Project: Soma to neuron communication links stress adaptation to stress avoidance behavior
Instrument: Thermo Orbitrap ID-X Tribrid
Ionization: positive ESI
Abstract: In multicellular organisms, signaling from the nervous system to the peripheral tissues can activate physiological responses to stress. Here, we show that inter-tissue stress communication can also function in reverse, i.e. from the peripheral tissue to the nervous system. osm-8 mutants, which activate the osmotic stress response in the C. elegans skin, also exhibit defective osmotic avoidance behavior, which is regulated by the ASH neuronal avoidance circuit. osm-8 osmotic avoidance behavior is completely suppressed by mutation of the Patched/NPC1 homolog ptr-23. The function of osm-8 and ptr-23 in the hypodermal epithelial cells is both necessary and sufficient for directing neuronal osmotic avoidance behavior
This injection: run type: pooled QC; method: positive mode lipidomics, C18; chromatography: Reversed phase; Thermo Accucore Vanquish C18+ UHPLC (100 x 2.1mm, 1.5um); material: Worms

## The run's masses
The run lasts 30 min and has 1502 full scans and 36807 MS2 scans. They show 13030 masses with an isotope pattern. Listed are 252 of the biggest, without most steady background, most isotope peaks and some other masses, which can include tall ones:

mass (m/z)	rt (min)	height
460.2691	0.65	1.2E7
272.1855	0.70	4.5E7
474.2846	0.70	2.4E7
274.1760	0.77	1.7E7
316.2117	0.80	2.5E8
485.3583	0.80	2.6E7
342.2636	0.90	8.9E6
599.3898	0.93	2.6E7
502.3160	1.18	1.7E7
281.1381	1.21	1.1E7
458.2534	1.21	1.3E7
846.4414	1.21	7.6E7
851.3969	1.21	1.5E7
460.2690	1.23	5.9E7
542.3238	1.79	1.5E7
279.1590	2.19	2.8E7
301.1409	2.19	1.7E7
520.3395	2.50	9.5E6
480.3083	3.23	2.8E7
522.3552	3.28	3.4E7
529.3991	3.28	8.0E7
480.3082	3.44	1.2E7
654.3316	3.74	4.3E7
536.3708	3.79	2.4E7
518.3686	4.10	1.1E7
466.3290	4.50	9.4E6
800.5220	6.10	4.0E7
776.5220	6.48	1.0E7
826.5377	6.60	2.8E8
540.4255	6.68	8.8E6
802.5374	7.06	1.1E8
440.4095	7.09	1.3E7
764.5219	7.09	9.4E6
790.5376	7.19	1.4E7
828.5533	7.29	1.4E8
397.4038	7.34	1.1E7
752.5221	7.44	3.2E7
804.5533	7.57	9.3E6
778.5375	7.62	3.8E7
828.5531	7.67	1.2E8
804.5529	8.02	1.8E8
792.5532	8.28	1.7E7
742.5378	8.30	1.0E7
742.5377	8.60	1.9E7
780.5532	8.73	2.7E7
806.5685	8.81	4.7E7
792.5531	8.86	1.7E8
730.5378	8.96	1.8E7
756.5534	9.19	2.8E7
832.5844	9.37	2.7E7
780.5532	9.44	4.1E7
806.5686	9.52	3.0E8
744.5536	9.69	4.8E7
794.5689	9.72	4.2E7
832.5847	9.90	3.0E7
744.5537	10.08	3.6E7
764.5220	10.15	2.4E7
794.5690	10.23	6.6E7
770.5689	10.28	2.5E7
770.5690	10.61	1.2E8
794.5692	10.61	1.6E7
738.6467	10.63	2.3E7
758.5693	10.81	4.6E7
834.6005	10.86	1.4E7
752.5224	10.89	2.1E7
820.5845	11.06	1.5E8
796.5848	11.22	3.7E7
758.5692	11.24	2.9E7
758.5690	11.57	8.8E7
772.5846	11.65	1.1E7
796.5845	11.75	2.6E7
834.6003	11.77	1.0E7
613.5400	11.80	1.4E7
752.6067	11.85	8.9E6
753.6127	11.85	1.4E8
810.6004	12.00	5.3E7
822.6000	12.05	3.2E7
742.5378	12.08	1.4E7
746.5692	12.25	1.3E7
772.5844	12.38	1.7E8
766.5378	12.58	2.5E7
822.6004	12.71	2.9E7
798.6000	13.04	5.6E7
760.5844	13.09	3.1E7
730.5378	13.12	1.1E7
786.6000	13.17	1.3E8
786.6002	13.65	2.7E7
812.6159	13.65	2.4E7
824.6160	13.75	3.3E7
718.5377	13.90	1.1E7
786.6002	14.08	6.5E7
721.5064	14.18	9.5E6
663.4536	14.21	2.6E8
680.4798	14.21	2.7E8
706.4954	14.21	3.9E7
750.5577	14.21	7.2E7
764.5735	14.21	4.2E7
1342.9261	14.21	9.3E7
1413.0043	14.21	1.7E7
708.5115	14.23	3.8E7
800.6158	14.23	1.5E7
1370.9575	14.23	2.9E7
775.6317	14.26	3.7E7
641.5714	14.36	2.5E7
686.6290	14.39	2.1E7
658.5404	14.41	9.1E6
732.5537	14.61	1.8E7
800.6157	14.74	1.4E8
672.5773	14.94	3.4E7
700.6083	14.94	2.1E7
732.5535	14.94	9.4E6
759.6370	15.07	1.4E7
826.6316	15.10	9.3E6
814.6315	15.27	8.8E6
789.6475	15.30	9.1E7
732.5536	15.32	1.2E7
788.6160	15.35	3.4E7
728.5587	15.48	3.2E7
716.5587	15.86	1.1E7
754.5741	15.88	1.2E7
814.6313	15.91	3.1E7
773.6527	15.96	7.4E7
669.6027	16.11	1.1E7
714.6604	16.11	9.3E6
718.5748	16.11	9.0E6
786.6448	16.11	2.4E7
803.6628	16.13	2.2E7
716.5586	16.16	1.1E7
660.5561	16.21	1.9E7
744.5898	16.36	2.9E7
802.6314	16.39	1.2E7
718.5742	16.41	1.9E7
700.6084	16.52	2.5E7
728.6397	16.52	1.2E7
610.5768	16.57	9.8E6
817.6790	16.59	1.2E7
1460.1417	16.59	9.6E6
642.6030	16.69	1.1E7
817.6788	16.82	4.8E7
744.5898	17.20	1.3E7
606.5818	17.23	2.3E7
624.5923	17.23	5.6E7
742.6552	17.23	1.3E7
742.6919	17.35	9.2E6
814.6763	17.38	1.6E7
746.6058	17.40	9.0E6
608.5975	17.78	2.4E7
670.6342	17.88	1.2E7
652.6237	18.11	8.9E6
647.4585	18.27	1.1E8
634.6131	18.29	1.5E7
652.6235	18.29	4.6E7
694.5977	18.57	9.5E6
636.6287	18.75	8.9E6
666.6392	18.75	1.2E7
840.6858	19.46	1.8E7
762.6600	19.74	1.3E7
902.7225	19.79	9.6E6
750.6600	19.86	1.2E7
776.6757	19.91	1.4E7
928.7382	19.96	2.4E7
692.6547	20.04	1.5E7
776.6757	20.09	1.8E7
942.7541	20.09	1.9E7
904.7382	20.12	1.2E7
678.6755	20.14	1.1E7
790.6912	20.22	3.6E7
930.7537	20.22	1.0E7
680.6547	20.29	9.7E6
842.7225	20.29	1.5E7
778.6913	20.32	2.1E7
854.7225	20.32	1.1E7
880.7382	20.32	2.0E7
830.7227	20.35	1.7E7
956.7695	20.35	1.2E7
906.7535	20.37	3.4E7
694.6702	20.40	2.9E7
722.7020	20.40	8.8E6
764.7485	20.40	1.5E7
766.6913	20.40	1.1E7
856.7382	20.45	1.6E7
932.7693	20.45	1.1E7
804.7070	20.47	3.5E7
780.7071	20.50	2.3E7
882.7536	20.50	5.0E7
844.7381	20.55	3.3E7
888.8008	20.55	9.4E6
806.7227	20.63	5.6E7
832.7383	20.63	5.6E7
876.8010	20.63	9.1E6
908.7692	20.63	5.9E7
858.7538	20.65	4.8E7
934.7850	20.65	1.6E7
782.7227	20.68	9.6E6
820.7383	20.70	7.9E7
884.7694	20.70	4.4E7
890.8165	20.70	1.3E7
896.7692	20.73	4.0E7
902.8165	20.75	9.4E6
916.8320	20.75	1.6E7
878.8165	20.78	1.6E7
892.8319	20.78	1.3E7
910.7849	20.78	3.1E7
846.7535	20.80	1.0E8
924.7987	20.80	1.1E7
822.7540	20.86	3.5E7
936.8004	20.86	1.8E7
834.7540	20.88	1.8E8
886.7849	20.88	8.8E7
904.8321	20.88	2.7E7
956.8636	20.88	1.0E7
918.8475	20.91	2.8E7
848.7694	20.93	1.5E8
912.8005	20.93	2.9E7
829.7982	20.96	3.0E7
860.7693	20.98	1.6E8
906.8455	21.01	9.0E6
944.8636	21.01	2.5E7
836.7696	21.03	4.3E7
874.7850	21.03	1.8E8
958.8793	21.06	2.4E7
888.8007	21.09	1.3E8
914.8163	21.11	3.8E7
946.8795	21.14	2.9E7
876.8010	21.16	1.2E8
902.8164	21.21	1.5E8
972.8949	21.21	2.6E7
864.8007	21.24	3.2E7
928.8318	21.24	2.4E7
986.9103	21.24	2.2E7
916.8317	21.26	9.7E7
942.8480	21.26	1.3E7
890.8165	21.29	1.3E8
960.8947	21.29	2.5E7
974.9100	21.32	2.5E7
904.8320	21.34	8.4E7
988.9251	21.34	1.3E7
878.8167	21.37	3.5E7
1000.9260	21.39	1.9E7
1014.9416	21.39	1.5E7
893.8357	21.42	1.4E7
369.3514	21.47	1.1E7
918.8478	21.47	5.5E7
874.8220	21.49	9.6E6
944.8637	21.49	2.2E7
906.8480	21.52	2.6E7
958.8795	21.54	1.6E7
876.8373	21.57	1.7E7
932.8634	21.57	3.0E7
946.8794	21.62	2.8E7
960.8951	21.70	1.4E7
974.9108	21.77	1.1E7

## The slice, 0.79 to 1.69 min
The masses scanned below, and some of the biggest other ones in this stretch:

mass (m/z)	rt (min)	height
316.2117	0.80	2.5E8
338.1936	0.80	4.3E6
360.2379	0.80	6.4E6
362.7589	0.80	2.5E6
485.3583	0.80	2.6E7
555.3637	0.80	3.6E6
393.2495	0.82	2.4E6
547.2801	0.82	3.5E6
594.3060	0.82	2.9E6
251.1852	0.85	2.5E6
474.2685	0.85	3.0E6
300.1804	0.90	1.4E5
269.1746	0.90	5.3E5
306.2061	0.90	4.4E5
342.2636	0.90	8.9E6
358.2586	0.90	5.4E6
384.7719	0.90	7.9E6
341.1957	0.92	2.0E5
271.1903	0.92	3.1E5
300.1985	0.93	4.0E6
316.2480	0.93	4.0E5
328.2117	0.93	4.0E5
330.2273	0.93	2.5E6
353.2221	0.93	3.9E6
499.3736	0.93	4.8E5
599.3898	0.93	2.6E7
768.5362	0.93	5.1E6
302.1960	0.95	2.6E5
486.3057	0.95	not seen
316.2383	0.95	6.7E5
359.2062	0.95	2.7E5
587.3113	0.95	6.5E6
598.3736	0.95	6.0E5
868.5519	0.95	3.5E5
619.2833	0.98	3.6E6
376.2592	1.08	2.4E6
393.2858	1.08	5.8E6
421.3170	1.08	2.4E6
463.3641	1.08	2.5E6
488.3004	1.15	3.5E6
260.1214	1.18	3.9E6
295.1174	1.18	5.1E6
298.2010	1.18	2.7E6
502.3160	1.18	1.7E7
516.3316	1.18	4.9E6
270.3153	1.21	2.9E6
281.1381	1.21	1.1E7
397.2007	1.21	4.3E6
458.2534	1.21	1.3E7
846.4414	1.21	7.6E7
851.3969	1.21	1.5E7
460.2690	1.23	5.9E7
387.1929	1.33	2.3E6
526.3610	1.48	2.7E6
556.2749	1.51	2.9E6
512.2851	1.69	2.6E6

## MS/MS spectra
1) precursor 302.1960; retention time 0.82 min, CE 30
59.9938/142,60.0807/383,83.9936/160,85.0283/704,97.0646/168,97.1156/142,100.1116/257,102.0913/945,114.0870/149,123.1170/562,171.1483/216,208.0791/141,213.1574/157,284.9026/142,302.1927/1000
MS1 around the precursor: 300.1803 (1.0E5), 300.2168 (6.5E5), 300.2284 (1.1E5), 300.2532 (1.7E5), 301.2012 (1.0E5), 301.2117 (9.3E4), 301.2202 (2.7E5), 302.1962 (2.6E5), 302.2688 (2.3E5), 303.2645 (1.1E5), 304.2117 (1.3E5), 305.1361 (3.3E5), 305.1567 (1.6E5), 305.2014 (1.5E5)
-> acylcarnitine; CAR 8:1;O; C15H27NO5; [M+H]+. The places of the oxygens and of any double bond are not determined.
Peak assignments: 302.1927: C15H28NO5+ precursor | 123.1170: C9H15+ | 102.0913: C5H12NO+ | 100.1116: C6H14N+ | 97.0646: C6H9O+ | 85.0283: C4H5O2+ | 60.0807: C3H10N+

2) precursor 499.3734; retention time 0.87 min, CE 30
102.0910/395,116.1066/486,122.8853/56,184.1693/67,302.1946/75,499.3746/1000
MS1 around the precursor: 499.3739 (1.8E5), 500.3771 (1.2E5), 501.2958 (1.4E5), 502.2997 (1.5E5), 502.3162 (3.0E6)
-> By mass alone: 116.1066 C6H14NO+, 102.0910 C5H12NO+. No formula scored well. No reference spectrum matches.

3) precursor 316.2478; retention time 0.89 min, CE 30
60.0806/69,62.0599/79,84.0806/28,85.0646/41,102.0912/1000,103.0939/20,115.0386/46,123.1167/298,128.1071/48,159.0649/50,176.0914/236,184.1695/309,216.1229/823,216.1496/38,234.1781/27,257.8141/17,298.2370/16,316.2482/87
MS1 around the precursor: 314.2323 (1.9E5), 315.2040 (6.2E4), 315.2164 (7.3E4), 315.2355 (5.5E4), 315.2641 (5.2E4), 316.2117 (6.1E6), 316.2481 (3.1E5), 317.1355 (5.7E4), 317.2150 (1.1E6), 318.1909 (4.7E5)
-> Tentative composition C17H34NO4+. Confidence 0.55. The spectrum may be mixed.
Peak assignments: 316.2482: C17H34NO4+ precursor | 216.1229: C10H18NO4+ | 184.1695: C11H22NO+ | 176.0914: C7H14NO4+ | 159.0649: C7H11O4+ | 128.1071: C7H14NO+ | 123.1167: C9H15+ | 115.0386: C5H7O3+ | 102.0912: C5H12NO+ | 85.0646: C5H9O+ | 62.0599: C2H8NO+ | 60.0806: C3H10N+

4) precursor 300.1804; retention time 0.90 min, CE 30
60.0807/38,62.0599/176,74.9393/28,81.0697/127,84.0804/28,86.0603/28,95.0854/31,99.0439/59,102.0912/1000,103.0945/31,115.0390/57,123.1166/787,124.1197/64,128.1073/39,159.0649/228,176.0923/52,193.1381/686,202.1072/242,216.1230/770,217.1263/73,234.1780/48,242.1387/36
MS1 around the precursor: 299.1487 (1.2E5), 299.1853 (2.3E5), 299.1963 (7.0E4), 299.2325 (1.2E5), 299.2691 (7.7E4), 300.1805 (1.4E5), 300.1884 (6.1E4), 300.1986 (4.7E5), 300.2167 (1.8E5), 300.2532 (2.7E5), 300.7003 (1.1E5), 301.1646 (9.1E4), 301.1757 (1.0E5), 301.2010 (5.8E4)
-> By mass alone: 159.0649 C7H11O4+, 123.1166 C9H15+, 115.0390 C5H7O3+, 102.0912 C5H12NO+, 99.0439 C5H7O2+, 81.0697 C6H9+, 62.0599 C2H8NO+. No formula scored well. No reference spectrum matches. The spectrum may be mixed.

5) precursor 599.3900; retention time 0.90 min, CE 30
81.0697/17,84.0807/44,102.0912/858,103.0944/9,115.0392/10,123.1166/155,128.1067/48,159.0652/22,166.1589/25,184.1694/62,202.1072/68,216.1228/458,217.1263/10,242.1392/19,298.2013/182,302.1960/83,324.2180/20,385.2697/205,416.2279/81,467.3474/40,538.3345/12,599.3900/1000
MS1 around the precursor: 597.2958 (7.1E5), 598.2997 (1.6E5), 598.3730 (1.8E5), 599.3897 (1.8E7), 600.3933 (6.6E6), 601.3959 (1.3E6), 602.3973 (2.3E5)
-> Ranked ion formulas (unconfirmed): C31H55N2O9+, score 0.62. If C31H55N2O9+: fragments: 467.3474 C26H47N2O5+, 416.2279 C20H34NO8+, 385.2697 C20H37N2O5+, 302.1960 C15H28NO5+, 298.2013 C16H28NO4+, 216.1228 C10H18NO4+, 202.1072 C9H16NO4+, 184.1694 C11H22NO+, 128.1067 C7H14NO+, 123.1166 C9H15+, 102.0912 C5H12NO+, 84.0807 C5H10N+. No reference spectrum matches.

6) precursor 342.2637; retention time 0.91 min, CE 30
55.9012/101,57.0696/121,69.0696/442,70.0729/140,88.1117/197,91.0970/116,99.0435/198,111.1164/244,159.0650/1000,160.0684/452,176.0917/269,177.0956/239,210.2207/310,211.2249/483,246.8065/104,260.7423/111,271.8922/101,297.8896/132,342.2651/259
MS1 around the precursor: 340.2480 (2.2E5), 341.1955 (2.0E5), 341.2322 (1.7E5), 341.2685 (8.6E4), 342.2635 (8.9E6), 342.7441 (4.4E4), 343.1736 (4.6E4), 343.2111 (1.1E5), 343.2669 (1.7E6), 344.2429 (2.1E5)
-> The ion is C19H36NO4+. Confidence 0.97.
Peak assignments: 342.2651: C19H36NO4+ precursor | 210.2207: C14H28N+ | 176.0917: C7H14NO4+ | 159.0650: C7H11O4+ | 111.1164: C8H15+ | 99.0435: C5H7O2+ | 88.1117: C5H14N+ | 69.0696: C5H9+ | 57.0696: C4H9+

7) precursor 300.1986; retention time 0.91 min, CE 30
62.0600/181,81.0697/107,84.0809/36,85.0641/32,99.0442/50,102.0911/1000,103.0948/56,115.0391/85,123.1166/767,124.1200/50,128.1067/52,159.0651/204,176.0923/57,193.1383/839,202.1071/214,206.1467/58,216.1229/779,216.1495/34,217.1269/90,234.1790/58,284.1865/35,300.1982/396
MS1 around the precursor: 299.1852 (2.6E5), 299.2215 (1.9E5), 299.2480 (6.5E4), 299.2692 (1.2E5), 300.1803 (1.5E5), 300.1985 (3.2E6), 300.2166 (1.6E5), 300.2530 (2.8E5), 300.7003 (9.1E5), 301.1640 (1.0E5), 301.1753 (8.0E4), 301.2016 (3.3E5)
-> Reads as multiply charged ion. This ion alone may not settle the call. Confidence 0.90.

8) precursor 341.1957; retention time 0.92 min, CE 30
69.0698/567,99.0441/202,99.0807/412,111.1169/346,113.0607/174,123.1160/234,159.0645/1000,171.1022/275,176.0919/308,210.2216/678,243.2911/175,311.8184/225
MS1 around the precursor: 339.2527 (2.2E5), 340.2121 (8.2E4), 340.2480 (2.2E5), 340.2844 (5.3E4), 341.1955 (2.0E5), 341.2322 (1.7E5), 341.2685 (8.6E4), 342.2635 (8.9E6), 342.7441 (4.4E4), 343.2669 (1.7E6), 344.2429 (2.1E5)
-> Tentative composition C18H29O6+. A better scan would help confirm this. Confidence 0.79. The spectrum may be mixed.
Peak assignments: 171.1022: C9H15O3+ | 159.0645: C7H11O4+ | 123.1160: C9H15+ | 111.1169: C8H15+ | 99.0807: C6H11O+ | 99.0441: C5H7O2+ | 69.0698: C5H9+
Possible structures for C18H28O6 [M+H]+ (probability): C=CC(=O)OCC1(CC)COC(C(C)(CC)COC(=O)C=C)OC1 (30%) | C=CC(=O)OCCC1(CC)COC(C(C)(C)COC(=O)C=C)OC1 (3%) | other (67%)

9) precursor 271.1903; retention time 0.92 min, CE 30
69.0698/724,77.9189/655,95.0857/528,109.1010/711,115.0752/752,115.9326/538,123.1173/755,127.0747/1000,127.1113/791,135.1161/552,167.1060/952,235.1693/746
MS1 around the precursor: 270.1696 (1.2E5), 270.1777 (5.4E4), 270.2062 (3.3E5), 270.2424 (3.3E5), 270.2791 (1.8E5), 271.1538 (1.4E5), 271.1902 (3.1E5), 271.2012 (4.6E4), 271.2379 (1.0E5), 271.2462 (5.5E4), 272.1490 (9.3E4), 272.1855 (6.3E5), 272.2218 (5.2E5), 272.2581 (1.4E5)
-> C15H27O4+; most likely C15H26O4 as [M+H]+. No structure assigned. Confidence 0.88. The spectrum may be mixed.
Peak assignments: 235.1693: C15H23O2+ (loss of 2 H2O) | 167.1060: C10H15O2+ | 135.1161: C10H15+ | 127.1113: C8H15O+ | 127.0747: C7H11O2+ | 123.1173: C9H15+ | 115.0752: C6H11O2+ | 109.1010: C8H13+ | 95.0857: C7H11+ | 69.0698: C5H9+
Possible structures for C15H26O4 [M+H]+ (probability): Yingzhaosu A, CC1CCC2CC1OOC2(C)C=CC(O)C(C)(C)O (10%) | other (90%)

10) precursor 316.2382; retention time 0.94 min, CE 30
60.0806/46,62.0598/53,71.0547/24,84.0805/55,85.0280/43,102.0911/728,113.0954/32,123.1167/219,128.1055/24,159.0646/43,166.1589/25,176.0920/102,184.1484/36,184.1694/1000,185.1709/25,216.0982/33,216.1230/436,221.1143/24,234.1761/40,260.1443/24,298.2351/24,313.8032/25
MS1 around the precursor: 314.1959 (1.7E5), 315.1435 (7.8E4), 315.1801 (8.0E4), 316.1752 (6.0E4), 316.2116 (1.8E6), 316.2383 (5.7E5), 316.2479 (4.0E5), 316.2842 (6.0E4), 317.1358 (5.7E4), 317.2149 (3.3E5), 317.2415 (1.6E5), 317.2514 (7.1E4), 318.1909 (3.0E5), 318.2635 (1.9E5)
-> By mass alone: 123.1167 C9H15+, 102.0911 C5H12NO+, 84.0805 C5H10N+, 62.0598 C2H8NO+. No formula scored well. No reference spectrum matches. The spectrum may be mixed.

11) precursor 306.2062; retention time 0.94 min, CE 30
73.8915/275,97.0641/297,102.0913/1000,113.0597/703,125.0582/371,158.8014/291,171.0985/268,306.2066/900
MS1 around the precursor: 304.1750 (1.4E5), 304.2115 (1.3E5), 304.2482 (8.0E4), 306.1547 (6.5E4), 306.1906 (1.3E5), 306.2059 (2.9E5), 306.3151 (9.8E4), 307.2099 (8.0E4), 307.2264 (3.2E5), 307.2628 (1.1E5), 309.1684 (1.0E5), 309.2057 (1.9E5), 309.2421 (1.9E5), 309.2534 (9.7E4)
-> Tentative composition C18H28NO3+. Confidence 0.76. The spectrum may be mixed.
Peak assignments: 306.2066: C18H28NO3+ precursor | 113.0597: C6H9O2+ | 102.0913: C5H12NO+ | 97.0641: C6H9O+

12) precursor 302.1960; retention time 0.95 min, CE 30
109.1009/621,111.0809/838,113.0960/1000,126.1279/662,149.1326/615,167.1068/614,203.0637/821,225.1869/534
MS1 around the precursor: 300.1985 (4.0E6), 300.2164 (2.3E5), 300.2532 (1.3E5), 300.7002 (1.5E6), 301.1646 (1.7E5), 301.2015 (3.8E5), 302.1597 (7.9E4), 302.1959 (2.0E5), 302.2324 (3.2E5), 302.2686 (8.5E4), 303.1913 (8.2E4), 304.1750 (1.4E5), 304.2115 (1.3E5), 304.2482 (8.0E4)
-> The ion is C15H28NO5+. Confidence 0.91.
Peak assignments: 167.1068: C10H15O2+ | 149.1326: C11H17+ | 126.1279: C8H16N+ | 113.0960: C7H13O+ | 111.0809: C7H11O+ | 109.1009: C8H13+
Possible structures for C15H24O5 [M+NH4]+ (probability): CC1CCC2C(C)CCC3C(C)C(=O)OC(O1)C23OO (17%) | other (83%)

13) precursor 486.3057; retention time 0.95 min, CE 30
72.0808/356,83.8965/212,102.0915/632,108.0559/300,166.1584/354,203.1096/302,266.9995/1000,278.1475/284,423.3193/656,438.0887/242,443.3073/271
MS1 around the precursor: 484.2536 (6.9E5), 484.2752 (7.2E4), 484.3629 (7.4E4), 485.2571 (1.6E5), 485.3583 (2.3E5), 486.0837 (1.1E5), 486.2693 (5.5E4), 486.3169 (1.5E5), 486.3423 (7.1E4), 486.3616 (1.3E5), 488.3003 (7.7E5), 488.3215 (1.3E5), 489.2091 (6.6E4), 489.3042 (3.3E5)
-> By mass alone: 166.1584 C11H20N+, 108.0559 C5H6N3+, 102.0915 C5H12NO+, 72.0808 C4H10N+. No formula scored well. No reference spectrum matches.

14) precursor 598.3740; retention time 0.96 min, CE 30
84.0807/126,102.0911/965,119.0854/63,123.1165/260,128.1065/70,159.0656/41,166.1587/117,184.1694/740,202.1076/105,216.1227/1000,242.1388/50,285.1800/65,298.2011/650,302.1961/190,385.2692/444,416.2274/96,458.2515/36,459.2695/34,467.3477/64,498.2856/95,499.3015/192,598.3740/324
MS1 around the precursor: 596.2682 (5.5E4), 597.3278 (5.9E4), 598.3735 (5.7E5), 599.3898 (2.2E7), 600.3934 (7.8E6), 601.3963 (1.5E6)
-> By mass alone: 166.1587 C11H20N+, 128.1065 C7H14NO+, 123.1165 C9H15+, 119.0854 C9H11+, 102.0911 C5H12NO+, 84.0807 C5H10N+. No formula scored well. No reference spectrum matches.

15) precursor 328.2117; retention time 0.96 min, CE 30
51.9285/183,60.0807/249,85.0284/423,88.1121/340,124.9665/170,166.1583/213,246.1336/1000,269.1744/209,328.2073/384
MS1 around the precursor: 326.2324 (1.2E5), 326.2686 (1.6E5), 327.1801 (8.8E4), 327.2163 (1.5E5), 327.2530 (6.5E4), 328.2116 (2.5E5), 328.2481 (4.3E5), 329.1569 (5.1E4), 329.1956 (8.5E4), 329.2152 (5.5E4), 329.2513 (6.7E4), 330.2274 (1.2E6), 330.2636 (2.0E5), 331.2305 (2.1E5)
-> Tentative composition C17H30NO5+. Confidence 0.67. The spectrum may be mixed.
Peak assignments: 328.2073: C17H30NO5+ precursor | 269.1744: C15H25O4+ (loss of C2H5NO) | 246.1336: C11H20NO5+ (loss of C6H10) | 166.1583: C11H20N+ | 88.1121: C5H14N+ | 85.0284: C4H5O2+ | 60.0807: C3H10N+

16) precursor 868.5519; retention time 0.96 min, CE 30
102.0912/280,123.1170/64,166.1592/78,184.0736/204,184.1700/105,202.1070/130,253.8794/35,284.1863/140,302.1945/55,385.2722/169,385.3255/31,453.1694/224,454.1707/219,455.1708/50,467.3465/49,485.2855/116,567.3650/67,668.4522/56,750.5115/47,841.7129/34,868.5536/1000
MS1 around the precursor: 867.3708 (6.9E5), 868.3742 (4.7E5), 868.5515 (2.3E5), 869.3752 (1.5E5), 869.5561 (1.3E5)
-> By mass alone: 166.1592 C11H20N+, 123.1170 C9H15+, 102.0912 C5H12NO+. No formula scored well. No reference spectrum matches. The spectrum may be mixed.

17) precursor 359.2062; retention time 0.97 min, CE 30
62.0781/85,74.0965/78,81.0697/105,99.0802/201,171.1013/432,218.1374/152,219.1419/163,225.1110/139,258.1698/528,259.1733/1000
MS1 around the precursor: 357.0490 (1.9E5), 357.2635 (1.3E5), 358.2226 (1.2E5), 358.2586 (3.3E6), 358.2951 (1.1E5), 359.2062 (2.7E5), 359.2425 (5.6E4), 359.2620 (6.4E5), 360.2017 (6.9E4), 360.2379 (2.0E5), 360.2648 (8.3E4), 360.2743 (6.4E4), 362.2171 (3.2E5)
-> Tentative composition C18H31O7+. This ion alone may not settle the call. The spectrum may be mixed.

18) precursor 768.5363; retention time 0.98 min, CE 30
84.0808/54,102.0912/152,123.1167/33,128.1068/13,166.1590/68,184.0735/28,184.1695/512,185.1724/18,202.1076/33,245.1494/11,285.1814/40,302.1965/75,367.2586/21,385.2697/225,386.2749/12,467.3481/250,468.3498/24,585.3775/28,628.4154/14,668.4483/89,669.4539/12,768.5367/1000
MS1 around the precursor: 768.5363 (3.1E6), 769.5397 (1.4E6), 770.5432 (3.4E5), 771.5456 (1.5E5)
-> Tentative composition C42H70N7O6+. This ion alone may not settle the call. Confidence 0.68.
Peak assignments: 768.5367: C42H70N7O6+ precursor | 668.4483: C36H58N7O5+ | 367.2586: C20H35N2O4+ | 285.1814: C15H21N6+ | 184.1695: C11H22NO+ | 166.1590: C11H20N+ | 123.1167: C9H15+ | 102.0912: C5H12NO+ | 84.0808: C5H10N+

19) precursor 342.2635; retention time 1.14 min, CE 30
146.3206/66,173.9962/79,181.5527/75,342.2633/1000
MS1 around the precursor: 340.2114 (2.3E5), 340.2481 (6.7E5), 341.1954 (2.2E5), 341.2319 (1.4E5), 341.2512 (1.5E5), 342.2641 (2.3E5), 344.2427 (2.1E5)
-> Tentative composition C19H36NO4+. A better scan would help confirm this.

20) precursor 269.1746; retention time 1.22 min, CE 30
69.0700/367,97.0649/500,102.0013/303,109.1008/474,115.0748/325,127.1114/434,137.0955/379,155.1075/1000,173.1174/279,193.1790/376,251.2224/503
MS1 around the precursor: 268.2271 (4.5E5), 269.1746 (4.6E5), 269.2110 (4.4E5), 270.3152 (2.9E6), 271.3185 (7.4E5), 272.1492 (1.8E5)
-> Tentative composition C15H25O4+. Confidence 0.56.
Peak assignments: 173.1174: C9H17O3+ (loss of C6H8O) | 137.0955: C9H13O+ | 127.1114: C8H15O+ | 115.0748: C6H11O2+ | 109.1008: C8H13+ | 97.0649: C6H9O+ | 69.0700: C5H9+

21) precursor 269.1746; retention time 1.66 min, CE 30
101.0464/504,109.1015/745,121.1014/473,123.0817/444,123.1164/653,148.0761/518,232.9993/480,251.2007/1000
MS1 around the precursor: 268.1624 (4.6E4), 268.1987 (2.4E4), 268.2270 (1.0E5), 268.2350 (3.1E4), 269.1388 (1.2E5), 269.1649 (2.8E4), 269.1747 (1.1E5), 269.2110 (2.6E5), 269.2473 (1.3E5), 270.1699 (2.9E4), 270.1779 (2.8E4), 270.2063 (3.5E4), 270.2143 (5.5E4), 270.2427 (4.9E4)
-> Tentative composition C15H25O4+. A better scan would help confirm this. Some main peaks are unassigned, so the spectrum may be mixed. The spectrum may be mixed.

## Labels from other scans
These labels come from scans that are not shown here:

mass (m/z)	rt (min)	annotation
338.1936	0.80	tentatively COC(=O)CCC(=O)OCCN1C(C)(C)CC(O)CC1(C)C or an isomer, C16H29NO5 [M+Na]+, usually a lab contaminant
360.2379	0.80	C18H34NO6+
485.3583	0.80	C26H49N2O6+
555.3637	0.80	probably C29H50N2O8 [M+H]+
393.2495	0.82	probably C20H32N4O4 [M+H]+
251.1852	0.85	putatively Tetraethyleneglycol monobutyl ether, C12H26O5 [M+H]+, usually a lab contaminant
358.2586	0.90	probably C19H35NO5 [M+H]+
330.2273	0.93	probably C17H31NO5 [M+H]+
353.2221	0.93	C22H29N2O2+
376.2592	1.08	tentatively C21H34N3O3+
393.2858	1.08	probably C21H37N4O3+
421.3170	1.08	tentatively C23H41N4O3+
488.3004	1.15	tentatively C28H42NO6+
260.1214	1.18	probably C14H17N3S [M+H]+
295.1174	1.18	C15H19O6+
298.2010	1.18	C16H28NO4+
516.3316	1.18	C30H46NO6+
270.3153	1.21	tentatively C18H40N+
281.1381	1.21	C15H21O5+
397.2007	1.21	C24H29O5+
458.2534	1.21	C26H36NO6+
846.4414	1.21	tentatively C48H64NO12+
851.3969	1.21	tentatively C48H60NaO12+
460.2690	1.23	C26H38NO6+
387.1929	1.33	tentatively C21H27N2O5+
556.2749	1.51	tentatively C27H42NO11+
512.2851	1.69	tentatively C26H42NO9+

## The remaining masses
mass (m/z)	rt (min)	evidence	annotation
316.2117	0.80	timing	probably [M+H]+ of the molecule that gives 338.1936 (tentatively COC(=O)CCC(=O)OCCN1C(C)(C)CC(O)CC1(C)C or an isomer), usually a lab contaminant
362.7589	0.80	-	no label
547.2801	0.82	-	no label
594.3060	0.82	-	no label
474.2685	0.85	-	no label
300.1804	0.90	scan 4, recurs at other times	no label (perhaps background, or a peak's tail)
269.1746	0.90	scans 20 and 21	tentatively C15H25O4+
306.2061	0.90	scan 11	tentatively C18H28NO3+ (the spectrum may be mixed)
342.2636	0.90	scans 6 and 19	C19H36NO4+
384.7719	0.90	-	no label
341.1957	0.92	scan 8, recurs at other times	tentatively C18H29O6+ (the spectrum may be mixed) (perhaps background, or a peak's tail)
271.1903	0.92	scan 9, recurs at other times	probably C15H26O4 [M+H]+ (the spectrum may be mixed) (perhaps background, or a peak's tail)
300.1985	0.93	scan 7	probably a multiply charged ion
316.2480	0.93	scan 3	tentatively C17H34NO4+ (the spectrum may be mixed)
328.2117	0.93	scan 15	tentatively C17H30NO5+ (the spectrum may be mixed)
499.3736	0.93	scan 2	no label
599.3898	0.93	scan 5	no label
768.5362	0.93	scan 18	tentatively C42H70N7O6+
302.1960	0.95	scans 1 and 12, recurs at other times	CAR 8:1;O, C15H27NO5 [M+H]+ (perhaps background, or a peak's tail)
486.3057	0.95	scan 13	no label
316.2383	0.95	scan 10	no label
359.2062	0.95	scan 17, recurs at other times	tentatively C18H31O7+ (the spectrum may be mixed) (perhaps background, or a peak's tail)
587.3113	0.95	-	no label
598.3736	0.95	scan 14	no label
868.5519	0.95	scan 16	no label
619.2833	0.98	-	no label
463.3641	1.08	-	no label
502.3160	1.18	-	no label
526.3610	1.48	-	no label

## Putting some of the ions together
- At 0.80 min, 2 masses probably come from one molecule, tentatively COC(=O)CCC(=O)OCCN1C(C)(C)CC(O)CC1(C)C or an isomer (C16H29NO5), usually a lab contaminant: 338.1936 [M+Na]+ and 316.2117 [M+H]+.